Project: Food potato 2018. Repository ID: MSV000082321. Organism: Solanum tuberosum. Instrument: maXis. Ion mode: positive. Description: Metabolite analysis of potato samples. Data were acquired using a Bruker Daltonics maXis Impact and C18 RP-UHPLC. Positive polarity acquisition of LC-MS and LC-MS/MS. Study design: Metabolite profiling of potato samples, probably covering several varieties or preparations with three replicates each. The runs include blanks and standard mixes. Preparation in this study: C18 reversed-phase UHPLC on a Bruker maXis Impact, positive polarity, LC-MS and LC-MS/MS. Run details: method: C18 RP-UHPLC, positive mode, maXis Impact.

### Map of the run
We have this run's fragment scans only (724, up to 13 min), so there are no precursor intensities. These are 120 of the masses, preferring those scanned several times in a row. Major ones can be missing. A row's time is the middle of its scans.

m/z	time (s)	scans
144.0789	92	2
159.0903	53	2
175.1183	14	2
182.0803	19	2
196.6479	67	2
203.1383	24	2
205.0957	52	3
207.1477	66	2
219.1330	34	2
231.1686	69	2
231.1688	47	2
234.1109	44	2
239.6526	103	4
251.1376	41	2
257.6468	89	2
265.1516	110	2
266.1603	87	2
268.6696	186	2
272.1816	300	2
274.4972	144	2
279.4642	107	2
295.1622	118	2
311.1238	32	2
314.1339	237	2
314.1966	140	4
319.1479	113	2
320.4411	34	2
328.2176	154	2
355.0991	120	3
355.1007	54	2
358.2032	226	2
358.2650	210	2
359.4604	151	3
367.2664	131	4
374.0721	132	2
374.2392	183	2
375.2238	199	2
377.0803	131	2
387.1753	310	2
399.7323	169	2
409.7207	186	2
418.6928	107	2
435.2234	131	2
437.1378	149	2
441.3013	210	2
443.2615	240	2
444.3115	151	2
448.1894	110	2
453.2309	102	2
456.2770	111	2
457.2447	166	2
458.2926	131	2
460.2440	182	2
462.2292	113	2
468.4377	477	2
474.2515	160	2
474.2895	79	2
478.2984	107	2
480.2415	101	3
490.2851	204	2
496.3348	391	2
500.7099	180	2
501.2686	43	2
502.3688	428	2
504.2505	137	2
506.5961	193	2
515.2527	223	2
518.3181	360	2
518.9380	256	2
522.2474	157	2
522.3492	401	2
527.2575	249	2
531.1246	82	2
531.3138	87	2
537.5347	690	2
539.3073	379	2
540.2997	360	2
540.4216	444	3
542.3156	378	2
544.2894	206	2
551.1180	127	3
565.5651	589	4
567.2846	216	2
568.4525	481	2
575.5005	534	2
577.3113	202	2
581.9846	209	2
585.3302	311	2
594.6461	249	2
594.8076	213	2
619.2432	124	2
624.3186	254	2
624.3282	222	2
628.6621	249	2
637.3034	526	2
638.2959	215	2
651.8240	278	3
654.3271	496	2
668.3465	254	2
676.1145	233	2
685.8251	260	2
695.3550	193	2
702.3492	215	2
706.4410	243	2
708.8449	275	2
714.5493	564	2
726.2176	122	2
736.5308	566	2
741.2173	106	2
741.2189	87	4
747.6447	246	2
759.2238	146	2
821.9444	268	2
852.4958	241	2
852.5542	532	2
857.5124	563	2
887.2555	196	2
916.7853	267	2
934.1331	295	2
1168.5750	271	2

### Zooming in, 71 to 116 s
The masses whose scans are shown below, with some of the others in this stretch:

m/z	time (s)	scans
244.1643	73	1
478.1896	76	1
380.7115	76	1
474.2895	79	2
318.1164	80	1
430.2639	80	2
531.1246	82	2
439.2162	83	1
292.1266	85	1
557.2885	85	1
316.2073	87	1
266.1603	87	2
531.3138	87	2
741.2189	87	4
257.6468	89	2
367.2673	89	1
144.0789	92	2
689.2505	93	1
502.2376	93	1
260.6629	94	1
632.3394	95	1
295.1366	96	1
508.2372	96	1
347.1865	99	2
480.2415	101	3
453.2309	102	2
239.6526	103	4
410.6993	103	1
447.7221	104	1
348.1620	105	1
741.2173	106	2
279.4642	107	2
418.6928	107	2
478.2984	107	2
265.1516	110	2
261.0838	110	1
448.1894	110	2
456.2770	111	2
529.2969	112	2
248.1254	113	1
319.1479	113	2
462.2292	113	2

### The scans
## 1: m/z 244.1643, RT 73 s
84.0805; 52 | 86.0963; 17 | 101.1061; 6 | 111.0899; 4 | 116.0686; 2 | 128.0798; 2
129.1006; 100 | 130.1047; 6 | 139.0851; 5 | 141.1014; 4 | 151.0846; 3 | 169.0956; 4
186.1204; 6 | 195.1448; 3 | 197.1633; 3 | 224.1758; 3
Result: C11H22N3O3+; most likely C11H21N3O3 as [M+H]+. No structure assigned. This scan alone may not settle the call. (p = 0.84).
Peaks:
186.1204 C8H16N3O2+ loss of C3H6O
169.0956 C8H13N2O2+ loss of C3H9NO
139.0851 C7H11N2O+
101.1061 C5H13N2+
86.0963 C5H12N+
84.0805 C5H10N+

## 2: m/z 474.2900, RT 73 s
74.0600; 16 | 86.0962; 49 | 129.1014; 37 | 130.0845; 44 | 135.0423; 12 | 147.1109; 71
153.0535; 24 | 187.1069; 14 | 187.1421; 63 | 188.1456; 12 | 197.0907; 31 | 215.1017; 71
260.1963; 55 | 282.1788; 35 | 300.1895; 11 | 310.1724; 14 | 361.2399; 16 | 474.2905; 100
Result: C21H40N5O7+; most likely C21H39N5O7 as [M+H]+. No structure assigned. (p = 0.97).
Peaks:
474.2905 C21H40N5O7+ precursor
361.2399 C16H33N4O5+
300.1895 C14H26N3O4+
282.1788 C14H24N3O3+
215.1017 C9H15N2O4+
197.0907 C9H13N2O3+
187.1421 C9H19N2O2+
187.1069 C8H15N2O3+
153.0535 C8H9O3+
147.1109 C6H15N2O2+
135.0423 C8H7O2+
130.0845 C6H12NO2+
86.0962 C5H12N+
74.0600 C3H8NO+

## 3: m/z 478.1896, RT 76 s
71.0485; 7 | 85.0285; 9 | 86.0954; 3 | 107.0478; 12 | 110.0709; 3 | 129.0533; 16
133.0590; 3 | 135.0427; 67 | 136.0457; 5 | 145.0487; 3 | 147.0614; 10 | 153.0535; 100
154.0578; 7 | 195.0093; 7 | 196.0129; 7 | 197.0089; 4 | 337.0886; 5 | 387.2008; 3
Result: C20H32NO12+; most likely C20H28O12 as [M+NH4]+. No structure assigned. (p = 0.99).
Peaks:
153.0535 C8H9O3+
135.0427 C8H7O2+
129.0533 C6H9O3+
107.0478 C7H7O+
85.0285 C4H5O2+
71.0485 C4H7O+

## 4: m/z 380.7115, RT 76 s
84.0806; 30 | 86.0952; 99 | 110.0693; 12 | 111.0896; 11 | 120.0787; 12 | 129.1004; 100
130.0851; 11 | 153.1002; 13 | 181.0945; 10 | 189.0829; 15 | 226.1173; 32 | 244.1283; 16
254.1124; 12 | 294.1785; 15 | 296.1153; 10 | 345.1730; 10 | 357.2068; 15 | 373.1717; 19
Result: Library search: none. Formula: undetermined. Low-mass fragments fit 86.0952 C5H12N+, 84.0806 C5H10N+. Commonly read as 86.0952 (leucine or isoleucine immonium), 84.0806 (lysine or pipecolate immonium), though other structures fit.

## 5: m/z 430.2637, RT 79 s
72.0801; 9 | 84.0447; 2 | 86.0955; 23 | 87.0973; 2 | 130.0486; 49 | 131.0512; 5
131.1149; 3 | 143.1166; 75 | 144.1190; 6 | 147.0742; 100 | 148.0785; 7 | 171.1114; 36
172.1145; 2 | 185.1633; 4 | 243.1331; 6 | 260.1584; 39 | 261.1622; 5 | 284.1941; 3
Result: C19H36N5O6+; most likely C19H35N5O6 as [M+H]+. No structure assigned. (p = 1.00).
Ranked candidates for C19H35N5O6 [M+H]+:
CC(C)CC(NC(=O)C(NC(=O)C(C)N)C(C)C)C(=O)NC(CCC(N)=O)C(=O)O (in silico) (0.09)
CCC(C)C(NC(=O)C(NC(=O)C(C)N)C(C)C)C(=O)NC(CCC(N)=O)C(=O)O (in silico) (0.03)
none of these (0.88)
Peaks:
260.1584 C11H22N3O4+
243.1331 C11H19N2O4+
171.1114 C8H15N2O2+
147.0742 C5H11N2O3+
143.1166 C7H15N2O+
130.0486 C5H8NO3+
86.0955 C5H12N+
72.0801 C4H10N+

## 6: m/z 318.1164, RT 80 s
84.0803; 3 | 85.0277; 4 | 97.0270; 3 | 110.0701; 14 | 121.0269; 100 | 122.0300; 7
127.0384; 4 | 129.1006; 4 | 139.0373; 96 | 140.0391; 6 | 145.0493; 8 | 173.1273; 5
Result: [M+NH4]+ of C13H16O8; a weak lead is Benzoic acid + 1O, O-Hex, O=C(O)c1ccc(OC2OC(CO)C(O)C(O)C2O)cc1 or something close to it. (p = 0.60).
Ranked candidates for C13H16O8 [M+NH4]+:
Benzoic acid + 1O, O-Hex, O=C(O)c1ccc(OC2OC(CO)C(O)C(O)C2O)cc1 (0.14)
glucosyl salicylate, O=C(OC1OC(CO)C(O)C(O)C1O)c1ccccc1O (0.04)
1-(4-Hydroxybenzoyl)glucose, O=C(OC1OC(CO)C(O)C(O)C1O)c1ccc(O)cc1 (0.04)
none of these (0.78)
Peaks:
145.0493 C6H9O4+
139.0373 C7H7O3+
127.0384 C6H7O3+
121.0269 C7H5O2+
85.0277 C4H5O2+

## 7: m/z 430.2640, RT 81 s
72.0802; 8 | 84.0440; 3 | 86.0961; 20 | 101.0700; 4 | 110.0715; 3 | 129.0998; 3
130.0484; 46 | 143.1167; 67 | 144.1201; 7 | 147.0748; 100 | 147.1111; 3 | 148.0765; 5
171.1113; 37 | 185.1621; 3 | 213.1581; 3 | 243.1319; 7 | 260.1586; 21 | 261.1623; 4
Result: C19H36N5O6+; most likely C19H35N5O6 as [M+H]+. No structure assigned. (p = 1.00).
Ranked candidates for C19H35N5O6 [M+H]+:
CC(C)CC(NC(=O)C(NC(=O)C(C)N)C(C)C)C(=O)NC(CCC(N)=O)C(=O)O (in silico) (0.09)
CCC(C)C(NC(=O)C(NC(=O)C(C)N)C(C)C)C(=O)NC(CCC(N)=O)C(=O)O (in silico) (0.03)
none of these (0.88)
Peaks:
260.1586 C11H22N3O4+
243.1319 C11H19N2O4+
171.1113 C8H15N2O2+
147.0748 C5H11N2O3+
143.1167 C7H15N2O+
130.0484 C5H8NO3+
86.0961 C5H12N+
72.0802 C4H10N+

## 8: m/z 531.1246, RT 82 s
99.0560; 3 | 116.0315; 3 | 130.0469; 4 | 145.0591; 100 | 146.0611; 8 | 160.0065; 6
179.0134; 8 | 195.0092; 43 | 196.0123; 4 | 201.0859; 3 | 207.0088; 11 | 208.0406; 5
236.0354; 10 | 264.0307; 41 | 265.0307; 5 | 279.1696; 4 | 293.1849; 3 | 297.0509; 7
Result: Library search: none. Ranked ion formulas (unconfirmed): C16H29N4O12P2+, score 0.08.

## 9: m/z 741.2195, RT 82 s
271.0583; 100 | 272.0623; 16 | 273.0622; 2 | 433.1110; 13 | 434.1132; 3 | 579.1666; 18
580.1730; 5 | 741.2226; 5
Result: Composition C33H41O19+; not identified further. (p = 1.00).
Ranked candidates:
Pelargonidin 3-robinobioside-5-glucoside, CC1OC(OCC2OC(Oc3cc4c(OC5OC(CO)C(O)C(O)C5O)cc(O)cc4[o+]c3-c3ccc(O)cc3)C(O)C(O)C2O)C(O)C(O)C1O as [M]+ (0.15)
CC1OC(OC2C(Oc3cc(O)c4c(=O)cc(-c5ccc(OC6OC(CO)C(O)C(O)C6O)cc5)oc4c3)OC(CO)C(O)C2O)C(O)C(O)C1O as [M+H]+ (0.06)
CC1OC(OCC2OC(Oc3cc4c(O)cc(OC5OC(CO)C(O)C(O)C5O)cc4[o+]c3-c3ccc(O)cc3)C(O)C(O)C2O)C(O)C(O)C1O as [M]+ (0.03)
none of these (0.76)
Peaks:
741.2226 C33H41O19+ precursor
579.1666 C27H31O14+
271.0583 C15H11O5+

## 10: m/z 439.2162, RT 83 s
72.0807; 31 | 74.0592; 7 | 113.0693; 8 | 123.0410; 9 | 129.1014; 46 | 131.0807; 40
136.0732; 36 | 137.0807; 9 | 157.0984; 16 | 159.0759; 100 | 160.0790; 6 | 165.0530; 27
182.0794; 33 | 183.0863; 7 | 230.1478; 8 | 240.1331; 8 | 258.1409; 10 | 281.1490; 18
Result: C20H31N4O7+; most likely C20H30N4O7 as [M+H]+. No structure assigned. (p = 0.99). Class: Polypeptides.
Ranked candidates for C20H30N4O7 [M+H]+:
CC(C)C(NC(=O)CNC(=O)C(N)C(C)O)C(=O)NC(Cc1ccc(O)cc1)C(=O)O (in silico) (0.18)
none of these (0.82)
Peaks:
258.1409 C11H20N3O4+
240.1331 C11H18N3O3+
230.1478 C10H20N3O3+
182.0794 C9H12NO3+
165.0530 C9H9O3+
159.0759 C6H11N2O3+
157.0984 C12H13+
131.0807 C5H11N2O2+
113.0693 C5H9N2O+
74.0592 C3H8NO+
72.0807 C4H10N+

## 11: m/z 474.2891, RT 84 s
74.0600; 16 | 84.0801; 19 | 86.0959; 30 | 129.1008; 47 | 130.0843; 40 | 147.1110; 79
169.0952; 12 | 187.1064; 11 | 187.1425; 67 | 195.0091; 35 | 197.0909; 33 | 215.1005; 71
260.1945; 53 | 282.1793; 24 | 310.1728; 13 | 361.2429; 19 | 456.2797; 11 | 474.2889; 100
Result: C21H40N5O7+; most likely C21H39N5O7 as [M+H]+. No structure assigned. (p = 0.98).
Ranked candidates for C21H39N5O7 [M+H]+:
CC(=O)NC(C)C(=O)NC(C(=O)NC(CC(C)C)C(=O)NC(CCCCN)C(=O)O)C(C)O (in silico) (0.13)
none of these (0.87)
Peaks:
474.2889 C21H40N5O7+ precursor
456.2797 C21H38N5O6+ loss of H2O
361.2429 C16H33N4O5+
282.1793 C14H24N3O3+
260.1945 C12H26N3O3+
215.1005 C9H15N2O4+
197.0909 C9H13N2O3+
187.1425 C9H19N2O2+
187.1064 C8H15N2O3+
169.0952 C8H13N2O2+
147.1110 C6H15N2O2+
130.0843 C6H12NO2+
86.0959 C5H12N+
84.0801 C5H10N+
74.0600 C3H8NO+

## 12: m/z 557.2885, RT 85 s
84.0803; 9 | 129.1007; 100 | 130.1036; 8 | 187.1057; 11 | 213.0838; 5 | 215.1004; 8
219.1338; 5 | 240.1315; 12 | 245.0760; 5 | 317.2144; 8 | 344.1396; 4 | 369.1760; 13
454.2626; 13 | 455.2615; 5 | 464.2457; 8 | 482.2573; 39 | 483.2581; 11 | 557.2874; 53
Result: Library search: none. Formula: undetermined. Neutral losses: C2H5NO2 to 482.2573. Low-mass fragments fit 84.0803 C5H10N+.

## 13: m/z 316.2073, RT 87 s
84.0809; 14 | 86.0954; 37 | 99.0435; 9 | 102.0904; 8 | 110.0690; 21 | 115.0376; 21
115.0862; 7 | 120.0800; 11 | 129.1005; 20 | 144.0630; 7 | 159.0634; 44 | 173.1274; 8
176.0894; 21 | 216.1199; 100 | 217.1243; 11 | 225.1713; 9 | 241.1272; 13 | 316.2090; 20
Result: Tentatively COC(=O)CCC(=O)OCCN1C(C)(C)CC(O)CC1(C)C (C16H29NO5, [M+H]+). (p = 0.58).
Ranked candidates for C16H29NO5 [M+H]+:
COC(=O)CCC(=O)OCCN1C(C)(C)CC(O)CC1(C)C (0.58)
C=C(CC(=O)OC)OOCCN1C(C)(C)CC(O)CC1(C)C (0.14)
none of these (0.28)
Peaks:
316.2090 C16H30NO5+ precursor
216.1199 C10H18NO4+
176.0894 C7H14NO4+
159.0634 C7H11O4+
144.0630 C6H10NO3+
115.0376 C5H7O3+
102.0904 C5H12NO+
99.0435 C5H7O2+
86.0954 C5H12N+
84.0809 C5H10N+

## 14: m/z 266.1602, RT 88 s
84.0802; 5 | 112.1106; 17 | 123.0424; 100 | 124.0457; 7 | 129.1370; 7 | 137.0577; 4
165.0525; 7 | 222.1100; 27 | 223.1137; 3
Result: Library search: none. Ranked ion formulas (unconfirmed): C12H20N5O2+, score 0.45. Low-mass fragments fit 129.1370 C7H17N2+, 112.1106 C7H14N+.

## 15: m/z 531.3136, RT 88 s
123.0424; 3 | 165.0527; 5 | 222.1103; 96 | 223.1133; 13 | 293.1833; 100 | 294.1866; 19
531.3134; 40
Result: [M+H]+ of C28H42N4O6, probably Kukoamine A, O=C(CCc1ccc(O)c(O)c1)NCCCNCCCCNCCCNC(=O)CCc1ccc(O)c(O)c1. (p = 0.80). Class: Phenols.
Ranked candidates for C28H42N4O6 [M+H]+:
Kukoamine A, O=C(CCc1ccc(O)c(O)c1)NCCCNCCCCNCCCNC(=O)CCc1ccc(O)c(O)c1 (0.80)
Kukoamine B, NCCCN(CCCCNCCCNC(=O)CCc1ccc(O)c(O)c1)C(=O)CCc1ccc(O)c(O)c1 (0.14)
none of these (0.06)
Peaks:
531.3134 C28H43N4O6+ precursor
293.1833 C16H25N2O3+ from *CCCCNCCCNC(=O)CCc1ccc(O)c(O)c1
222.1103 C12H16NO3+ from *CCCNC(=O)CCc1ccc(O)c(O)c1
165.0527 C9H9O3+ from *C(=O)CCc1ccc(O)c(O)c1

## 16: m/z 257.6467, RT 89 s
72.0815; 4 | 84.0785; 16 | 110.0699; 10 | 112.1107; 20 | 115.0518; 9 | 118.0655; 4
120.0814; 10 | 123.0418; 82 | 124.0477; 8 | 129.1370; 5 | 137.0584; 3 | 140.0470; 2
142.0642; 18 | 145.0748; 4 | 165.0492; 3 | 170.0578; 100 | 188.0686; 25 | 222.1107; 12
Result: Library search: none. Formula: undetermined.

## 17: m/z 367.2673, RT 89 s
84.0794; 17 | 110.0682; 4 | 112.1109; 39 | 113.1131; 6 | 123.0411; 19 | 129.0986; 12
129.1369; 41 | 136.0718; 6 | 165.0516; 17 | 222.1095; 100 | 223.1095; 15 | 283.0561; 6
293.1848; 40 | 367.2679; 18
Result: [M+H]+ of C19H34N4O3; a weak lead is NCCCNCCCCNCCCNC(=O)CCc1ccc(O)c(O)c1 or something close to it. (p = 0.53).
Ranked candidates for C19H34N4O3 [M+H]+:
NCCCNCCCCNCCCNC(=O)CCc1ccc(O)c(O)c1 (0.45)
NCCCNCCCCN(CCCN)C(=O)CCc1ccc(O)c(O)c1 (0.05)
none of these (0.50)
Peaks:
367.2679 C19H35N4O3+ precursor
293.1848 C16H25N2O3+ loss of C3H10N2
222.1095 C12H16NO3+
129.1369 C7H17N2+
112.1109 C7H14N+
84.0794 C5H10N+

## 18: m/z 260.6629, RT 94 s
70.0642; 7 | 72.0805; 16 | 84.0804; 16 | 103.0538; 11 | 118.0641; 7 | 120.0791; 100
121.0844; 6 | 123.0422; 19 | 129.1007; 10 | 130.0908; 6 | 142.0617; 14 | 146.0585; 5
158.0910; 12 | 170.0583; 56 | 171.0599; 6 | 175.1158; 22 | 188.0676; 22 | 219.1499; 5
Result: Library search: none. Formula: undetermined.

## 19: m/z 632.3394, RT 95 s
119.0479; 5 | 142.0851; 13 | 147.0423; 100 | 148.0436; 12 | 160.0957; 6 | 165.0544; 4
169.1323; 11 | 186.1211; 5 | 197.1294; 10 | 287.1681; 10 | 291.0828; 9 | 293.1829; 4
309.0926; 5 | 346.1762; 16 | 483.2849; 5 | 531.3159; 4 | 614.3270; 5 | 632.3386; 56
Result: C27H50N7O8S+; most likely C27H49N7O8S as [M+H]+. No structure assigned. This scan alone may not settle the call. (p = 0.88).
Peaks:
632.3386 C27H50N7O8S+ precursor
614.3270 C27H48N7O7S+ loss of H2O
293.1829 C16H25N2O3+
197.1294 C15H17+
186.1211 C8H16N3O2+
169.1323 C9H17N2O+
160.0957 C7H14NO3+
142.0851 C7H12NO2+
119.0479 C8H7O+

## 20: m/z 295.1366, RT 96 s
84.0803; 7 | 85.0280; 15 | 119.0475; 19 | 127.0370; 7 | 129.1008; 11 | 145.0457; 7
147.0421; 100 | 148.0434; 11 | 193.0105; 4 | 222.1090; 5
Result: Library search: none. Formula: undetermined. Low-mass fragments fit 85.0280 C4H5O2+, 84.0803 C5H10N+.

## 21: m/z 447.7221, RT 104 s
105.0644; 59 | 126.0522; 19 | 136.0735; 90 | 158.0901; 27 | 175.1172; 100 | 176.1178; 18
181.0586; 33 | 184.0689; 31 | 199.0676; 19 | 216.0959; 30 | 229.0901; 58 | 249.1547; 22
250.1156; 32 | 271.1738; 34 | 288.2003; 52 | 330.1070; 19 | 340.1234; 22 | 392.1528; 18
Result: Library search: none. Formula: undetermined.

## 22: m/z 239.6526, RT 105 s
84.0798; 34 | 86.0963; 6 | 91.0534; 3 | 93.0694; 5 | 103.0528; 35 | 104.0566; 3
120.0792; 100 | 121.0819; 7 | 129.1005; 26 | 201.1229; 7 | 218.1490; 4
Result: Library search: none. Formula: undetermined.

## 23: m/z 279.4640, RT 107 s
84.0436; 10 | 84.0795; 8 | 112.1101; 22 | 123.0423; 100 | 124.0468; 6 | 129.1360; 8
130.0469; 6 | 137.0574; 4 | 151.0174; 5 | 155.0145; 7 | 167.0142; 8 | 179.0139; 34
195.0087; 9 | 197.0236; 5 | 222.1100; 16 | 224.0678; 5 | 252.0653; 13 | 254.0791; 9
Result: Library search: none. Formula: undetermined.

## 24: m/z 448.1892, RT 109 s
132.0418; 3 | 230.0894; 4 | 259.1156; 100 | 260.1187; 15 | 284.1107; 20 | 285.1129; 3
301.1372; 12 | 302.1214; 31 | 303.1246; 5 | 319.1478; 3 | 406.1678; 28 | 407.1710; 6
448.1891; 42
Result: Tentatively NC1=NC2NCC(CNc3ccc(C(=O)NC(CCC(=O)O)C(=O)O)cc3)NC2C(=O)N1 (C19H25N7O6, [M+H]+). (p = 0.59). Class: Carboxylic acids and derivatives.
Ranked candidates for C19H25N7O6 [M+H]+:
NC1=NC2NCC(CNc3ccc(C(=O)NC(CCC(=O)O)C(=O)O)cc3)NC2C(=O)N1 (0.59)
none of these (0.41)
Peaks:
448.1891 C19H26N7O6+ precursor
406.1678 C18H24N5O6+ loss of CH2N2
230.0894 C12H12N3O2+

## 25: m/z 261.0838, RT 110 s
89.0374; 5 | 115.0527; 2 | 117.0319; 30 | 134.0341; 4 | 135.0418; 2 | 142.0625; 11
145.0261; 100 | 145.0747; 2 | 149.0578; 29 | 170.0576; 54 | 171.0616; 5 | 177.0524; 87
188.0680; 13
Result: C13H13N2O4+; most likely C13H12N2O4 as [M+H]+. No structure assigned. (p = 0.87).
Ranked candidates for C13H12N2O4 [M+H]+:
COc1cc(C=CC(=O)Nc2cnoc2)ccc1O (in silico) (0.09)
COc1cc(C=CC(=O)Nc2ccon2)ccc1O (in silico) (0.08)
none of these (0.83)
Peaks:
188.0680 C11H10NO2+ loss of C2H3NO2
177.0524 C10H9O3+ loss of C3H4N2O
170.0576 C11H8NO+ loss of C2H5NO3
149.0578 C9H9O2+
145.0261 C9H5O2+
142.0625 C10H8N+
117.0319 C8H5O+
89.0374 C7H5+

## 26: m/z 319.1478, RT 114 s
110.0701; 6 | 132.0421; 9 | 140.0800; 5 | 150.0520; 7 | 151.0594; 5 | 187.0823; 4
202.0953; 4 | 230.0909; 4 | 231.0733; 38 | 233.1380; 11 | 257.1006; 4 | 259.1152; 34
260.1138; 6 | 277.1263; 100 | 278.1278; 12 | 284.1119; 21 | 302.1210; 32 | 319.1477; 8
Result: Ion formula probably C14H19N6O3+. (p = 0.77).
Peaks:
319.1477 C14H19N6O3+ precursor
302.1210 C14H16N5O3+ loss of NH3
284.1119 C14H14N5O2+ loss of H2O + NH3
277.1263 C13H17N4O3+ loss of CH2N2
260.1138 C12H14N5O2+ loss of C2H5NO
259.1152 C13H15N4O2+ loss of CH4N2O
257.1006 C13H13N4O2+ loss of CH6N2O
233.1380 C12H17N4O+ loss of C2H2N2O2
231.0733 C12H11N2O3+ loss of C2H8N4
230.0909 C12H12N3O2+ loss of C2H7N3O
187.0823 C6H11N4O3+
151.0594 C6H7N4O+
140.0800 C6H10N3O+
110.0701 C5H8N3+

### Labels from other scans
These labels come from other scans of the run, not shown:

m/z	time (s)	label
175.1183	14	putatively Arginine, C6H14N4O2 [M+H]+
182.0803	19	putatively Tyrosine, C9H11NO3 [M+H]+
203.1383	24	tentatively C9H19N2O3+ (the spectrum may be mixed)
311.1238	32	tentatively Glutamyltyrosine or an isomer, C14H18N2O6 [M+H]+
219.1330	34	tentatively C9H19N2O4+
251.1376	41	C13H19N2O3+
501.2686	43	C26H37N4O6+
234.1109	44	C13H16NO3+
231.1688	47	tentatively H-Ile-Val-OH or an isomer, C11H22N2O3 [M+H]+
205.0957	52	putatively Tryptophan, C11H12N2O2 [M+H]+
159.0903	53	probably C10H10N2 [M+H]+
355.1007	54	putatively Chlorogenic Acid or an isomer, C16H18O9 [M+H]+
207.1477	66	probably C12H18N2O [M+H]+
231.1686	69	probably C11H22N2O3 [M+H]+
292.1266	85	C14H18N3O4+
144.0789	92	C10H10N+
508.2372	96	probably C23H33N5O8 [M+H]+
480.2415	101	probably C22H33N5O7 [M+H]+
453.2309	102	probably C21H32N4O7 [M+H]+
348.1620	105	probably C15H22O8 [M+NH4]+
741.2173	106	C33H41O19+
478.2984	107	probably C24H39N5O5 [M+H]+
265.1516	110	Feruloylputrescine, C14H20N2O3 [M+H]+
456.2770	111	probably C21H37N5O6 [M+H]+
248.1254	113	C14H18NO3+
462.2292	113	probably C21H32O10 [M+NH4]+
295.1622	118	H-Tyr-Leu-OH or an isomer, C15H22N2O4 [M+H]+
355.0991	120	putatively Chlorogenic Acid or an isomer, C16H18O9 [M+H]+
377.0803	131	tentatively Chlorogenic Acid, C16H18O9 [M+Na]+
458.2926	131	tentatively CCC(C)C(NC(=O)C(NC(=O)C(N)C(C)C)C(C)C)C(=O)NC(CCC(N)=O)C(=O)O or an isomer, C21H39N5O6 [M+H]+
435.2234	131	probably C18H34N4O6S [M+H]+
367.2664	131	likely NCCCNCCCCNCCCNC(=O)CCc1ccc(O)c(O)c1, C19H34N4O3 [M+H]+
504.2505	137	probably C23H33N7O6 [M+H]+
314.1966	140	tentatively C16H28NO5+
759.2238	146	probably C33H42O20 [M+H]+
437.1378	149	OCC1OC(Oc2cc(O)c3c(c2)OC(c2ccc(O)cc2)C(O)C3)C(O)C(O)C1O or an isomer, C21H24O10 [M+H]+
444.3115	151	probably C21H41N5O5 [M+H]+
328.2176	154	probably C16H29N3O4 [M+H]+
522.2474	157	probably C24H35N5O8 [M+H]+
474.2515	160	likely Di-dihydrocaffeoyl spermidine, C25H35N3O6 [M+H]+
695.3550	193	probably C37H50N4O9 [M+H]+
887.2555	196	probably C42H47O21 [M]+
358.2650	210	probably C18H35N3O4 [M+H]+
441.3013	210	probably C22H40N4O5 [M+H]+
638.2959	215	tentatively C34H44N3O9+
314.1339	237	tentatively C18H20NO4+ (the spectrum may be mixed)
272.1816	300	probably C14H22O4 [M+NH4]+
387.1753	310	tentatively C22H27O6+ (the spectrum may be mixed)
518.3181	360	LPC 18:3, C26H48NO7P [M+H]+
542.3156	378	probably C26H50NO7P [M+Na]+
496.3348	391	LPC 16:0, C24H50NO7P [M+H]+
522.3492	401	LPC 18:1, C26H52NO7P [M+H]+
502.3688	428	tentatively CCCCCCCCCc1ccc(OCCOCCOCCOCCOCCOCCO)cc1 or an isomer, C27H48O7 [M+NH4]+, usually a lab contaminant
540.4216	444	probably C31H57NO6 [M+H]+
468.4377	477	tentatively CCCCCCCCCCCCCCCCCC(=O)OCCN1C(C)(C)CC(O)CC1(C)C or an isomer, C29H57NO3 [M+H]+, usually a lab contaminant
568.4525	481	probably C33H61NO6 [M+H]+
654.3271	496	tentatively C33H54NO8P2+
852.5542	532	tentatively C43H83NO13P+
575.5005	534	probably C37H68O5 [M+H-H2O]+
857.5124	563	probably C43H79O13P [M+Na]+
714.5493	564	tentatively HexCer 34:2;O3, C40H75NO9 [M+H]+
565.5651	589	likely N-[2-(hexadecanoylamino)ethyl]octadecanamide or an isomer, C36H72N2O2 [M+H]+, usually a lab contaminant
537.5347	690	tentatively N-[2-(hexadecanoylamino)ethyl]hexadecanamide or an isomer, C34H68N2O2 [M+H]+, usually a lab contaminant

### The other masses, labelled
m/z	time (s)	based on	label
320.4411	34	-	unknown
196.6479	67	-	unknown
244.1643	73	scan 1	probably C11H21N3O3 [M+H]+
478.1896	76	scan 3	probably C20H28O12 [M+NH4]+
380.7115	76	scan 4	unknown
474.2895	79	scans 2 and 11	probably C21H39N5O7 [M+H]+
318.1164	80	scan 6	tentatively Benzoic acid + 1O, O-Hex or an isomer, C13H16O8 [M+NH4]+
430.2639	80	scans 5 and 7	probably C19H35N5O6 [M+H]+
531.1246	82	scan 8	unknown
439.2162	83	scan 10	probably C20H30N4O7 [M+H]+
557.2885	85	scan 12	unknown
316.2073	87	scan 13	tentatively COC(=O)CCC(=O)OCCN1C(C)(C)CC(O)CC1(C)C, C16H29NO5 [M+H]+, usually a lab contaminant
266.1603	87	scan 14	unknown
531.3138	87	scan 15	likely Kukoamine A, C28H42N4O6 [M+H]+
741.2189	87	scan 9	C33H41O19+
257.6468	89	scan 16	unknown
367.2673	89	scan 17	tentatively NCCCNCCCCNCCCNC(=O)CCc1ccc(O)c(O)c1 or an isomer, C19H34N4O3 [M+H]+
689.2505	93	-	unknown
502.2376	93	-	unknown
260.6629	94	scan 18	unknown
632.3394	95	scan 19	probably C27H49N7O8S [M+H]+
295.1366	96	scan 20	unknown
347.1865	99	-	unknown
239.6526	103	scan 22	unknown
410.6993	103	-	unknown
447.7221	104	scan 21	unknown
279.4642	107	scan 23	unknown
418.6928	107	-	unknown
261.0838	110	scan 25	probably C13H12N2O4 [M+H]+
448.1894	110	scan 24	tentatively NC1=NC2NCC(CNc3ccc(C(=O)NC(CCC(=O)O)C(=O)O)cc3)NC2C(=O)N1, C19H25N7O6 [M+H]+
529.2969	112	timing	probably [2M+H]+ of the molecule that gives 265.1516 (Feruloylputrescine)
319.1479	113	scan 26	tentatively C14H19N6O3+
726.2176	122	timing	probably [2M+NH4]+ of the molecule that gives 355.0991 (putatively Chlorogenic Acid or an isomer)
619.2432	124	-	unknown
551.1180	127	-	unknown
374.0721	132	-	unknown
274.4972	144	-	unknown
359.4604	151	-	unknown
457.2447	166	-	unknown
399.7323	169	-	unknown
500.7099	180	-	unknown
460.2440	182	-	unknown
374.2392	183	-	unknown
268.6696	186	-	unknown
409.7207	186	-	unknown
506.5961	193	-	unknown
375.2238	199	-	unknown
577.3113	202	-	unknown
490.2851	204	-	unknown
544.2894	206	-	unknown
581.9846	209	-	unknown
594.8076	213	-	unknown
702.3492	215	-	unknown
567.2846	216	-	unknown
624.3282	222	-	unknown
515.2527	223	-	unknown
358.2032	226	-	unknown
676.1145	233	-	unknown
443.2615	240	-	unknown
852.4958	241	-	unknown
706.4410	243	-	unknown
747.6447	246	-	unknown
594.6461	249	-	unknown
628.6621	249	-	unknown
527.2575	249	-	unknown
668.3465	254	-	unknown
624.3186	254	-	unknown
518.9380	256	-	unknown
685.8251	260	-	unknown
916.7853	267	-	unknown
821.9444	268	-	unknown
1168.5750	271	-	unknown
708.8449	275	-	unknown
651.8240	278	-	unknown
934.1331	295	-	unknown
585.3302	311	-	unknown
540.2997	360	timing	probably [M+Na]+ of the molecule that gives 518.3181 (LPC 18:3)
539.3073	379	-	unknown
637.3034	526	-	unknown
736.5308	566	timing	probably [M+Na]+ of the molecule that gives 714.5493 (tentatively HexCer 34:2;O3)

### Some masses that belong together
- At 110 s, 2 masses probably come from one molecule, Feruloylputrescine (C14H20N2O3): 265.1516 [M+H]+ and 529.2969 [2M+H]+.
- At 120 s, 2 masses probably come from one molecule, putatively Chlorogenic Acid or an isomer (C16H18O9): 355.0991 [M+H]+ and 726.2176 [2M+NH4]+.
- At 360 s, 2 masses probably come from one molecule, LPC 18:3 (C26H48NO7P): 518.3181 [M+H]+ and 540.2997 [M+Na]+.
- At 564 s, 2 masses probably come from one molecule, tentatively HexCer 34:2;O3 (C40H75NO9): 714.5493 [M+H]+ and 736.5308 [M+Na]+.